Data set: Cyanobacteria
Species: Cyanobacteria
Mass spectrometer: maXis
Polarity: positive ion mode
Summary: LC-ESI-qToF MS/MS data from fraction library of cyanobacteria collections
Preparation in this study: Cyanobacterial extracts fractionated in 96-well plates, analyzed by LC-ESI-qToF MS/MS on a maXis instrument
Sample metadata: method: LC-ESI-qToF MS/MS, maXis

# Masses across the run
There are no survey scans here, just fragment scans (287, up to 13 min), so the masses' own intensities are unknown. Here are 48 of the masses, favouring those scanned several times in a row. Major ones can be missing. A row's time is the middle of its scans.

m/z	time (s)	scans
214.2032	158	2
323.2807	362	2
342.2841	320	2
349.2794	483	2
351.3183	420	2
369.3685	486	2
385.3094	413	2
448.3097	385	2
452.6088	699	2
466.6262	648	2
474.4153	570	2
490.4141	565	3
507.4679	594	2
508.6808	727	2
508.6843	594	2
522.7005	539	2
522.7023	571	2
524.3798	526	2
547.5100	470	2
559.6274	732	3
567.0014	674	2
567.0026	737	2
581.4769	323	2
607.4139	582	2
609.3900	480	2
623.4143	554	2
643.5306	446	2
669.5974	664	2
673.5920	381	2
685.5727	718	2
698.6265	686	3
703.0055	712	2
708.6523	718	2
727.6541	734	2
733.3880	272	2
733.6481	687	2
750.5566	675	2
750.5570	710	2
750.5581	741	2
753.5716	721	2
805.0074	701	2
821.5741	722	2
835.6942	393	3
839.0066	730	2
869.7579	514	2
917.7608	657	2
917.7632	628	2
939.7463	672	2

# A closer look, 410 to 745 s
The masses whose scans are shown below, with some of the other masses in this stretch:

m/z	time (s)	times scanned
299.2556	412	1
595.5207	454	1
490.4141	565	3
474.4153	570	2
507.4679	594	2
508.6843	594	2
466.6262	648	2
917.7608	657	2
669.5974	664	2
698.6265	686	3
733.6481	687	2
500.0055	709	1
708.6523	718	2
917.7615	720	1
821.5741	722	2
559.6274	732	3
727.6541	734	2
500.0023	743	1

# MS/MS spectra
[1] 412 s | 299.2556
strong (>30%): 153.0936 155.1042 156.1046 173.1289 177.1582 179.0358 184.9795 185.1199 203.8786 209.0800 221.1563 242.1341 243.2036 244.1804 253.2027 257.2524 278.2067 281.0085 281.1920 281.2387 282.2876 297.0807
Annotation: Best ion formula, uncertain: C18H35O3+. This scan alone may not settle the call.

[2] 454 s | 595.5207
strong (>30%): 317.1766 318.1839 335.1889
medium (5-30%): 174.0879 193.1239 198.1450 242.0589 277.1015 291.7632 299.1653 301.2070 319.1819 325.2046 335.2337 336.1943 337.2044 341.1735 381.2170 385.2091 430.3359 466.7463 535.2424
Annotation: Best ion formula, uncertain: C37H69O5+. The selected precursor is its M+2 isotope peak.

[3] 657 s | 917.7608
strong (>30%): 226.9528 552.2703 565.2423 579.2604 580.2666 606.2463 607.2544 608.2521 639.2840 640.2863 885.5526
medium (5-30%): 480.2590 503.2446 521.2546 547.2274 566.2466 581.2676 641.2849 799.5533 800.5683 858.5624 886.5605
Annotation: Best ion formula, uncertain: C58H102NaO6+. This ion alone may not settle the call.

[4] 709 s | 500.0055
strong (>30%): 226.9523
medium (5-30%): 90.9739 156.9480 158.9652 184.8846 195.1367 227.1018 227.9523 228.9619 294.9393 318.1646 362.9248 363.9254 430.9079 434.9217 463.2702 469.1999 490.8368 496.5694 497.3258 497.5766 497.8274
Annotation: Reads as inorganic or metal-containing ion. This scan alone may not settle the call. Confidence 0.69.

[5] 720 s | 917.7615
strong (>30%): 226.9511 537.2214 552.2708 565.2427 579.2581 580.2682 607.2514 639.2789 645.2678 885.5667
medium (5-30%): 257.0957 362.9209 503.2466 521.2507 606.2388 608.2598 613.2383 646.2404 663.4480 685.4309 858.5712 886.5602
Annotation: Best ion formula, uncertain: C58H102NaO6+. This ion alone may not settle the call. Some main peaks are unassigned, so the spectrum may be mixed.

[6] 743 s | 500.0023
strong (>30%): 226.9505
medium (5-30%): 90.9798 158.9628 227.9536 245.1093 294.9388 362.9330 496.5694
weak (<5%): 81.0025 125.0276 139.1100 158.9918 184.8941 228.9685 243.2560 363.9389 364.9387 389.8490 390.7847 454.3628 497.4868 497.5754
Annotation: Reads as inorganic or metal-containing ion. Confidence 0.80.

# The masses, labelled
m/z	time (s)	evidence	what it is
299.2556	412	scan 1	tentatively C18H35O3+
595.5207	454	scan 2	perhaps an isotope peak of C37H69O5+
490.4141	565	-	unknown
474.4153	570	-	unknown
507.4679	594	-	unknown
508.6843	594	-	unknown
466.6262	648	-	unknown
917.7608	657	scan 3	tentatively C58H102NaO6+
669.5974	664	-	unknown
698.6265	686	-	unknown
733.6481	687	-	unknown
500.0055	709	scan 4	probably an inorganic or metal-containing ion
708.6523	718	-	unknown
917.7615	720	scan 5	tentatively C58H102NaO6+ (the spectrum may be mixed)
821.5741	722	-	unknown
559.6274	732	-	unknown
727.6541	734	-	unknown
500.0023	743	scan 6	probably an inorganic or metal-containing ion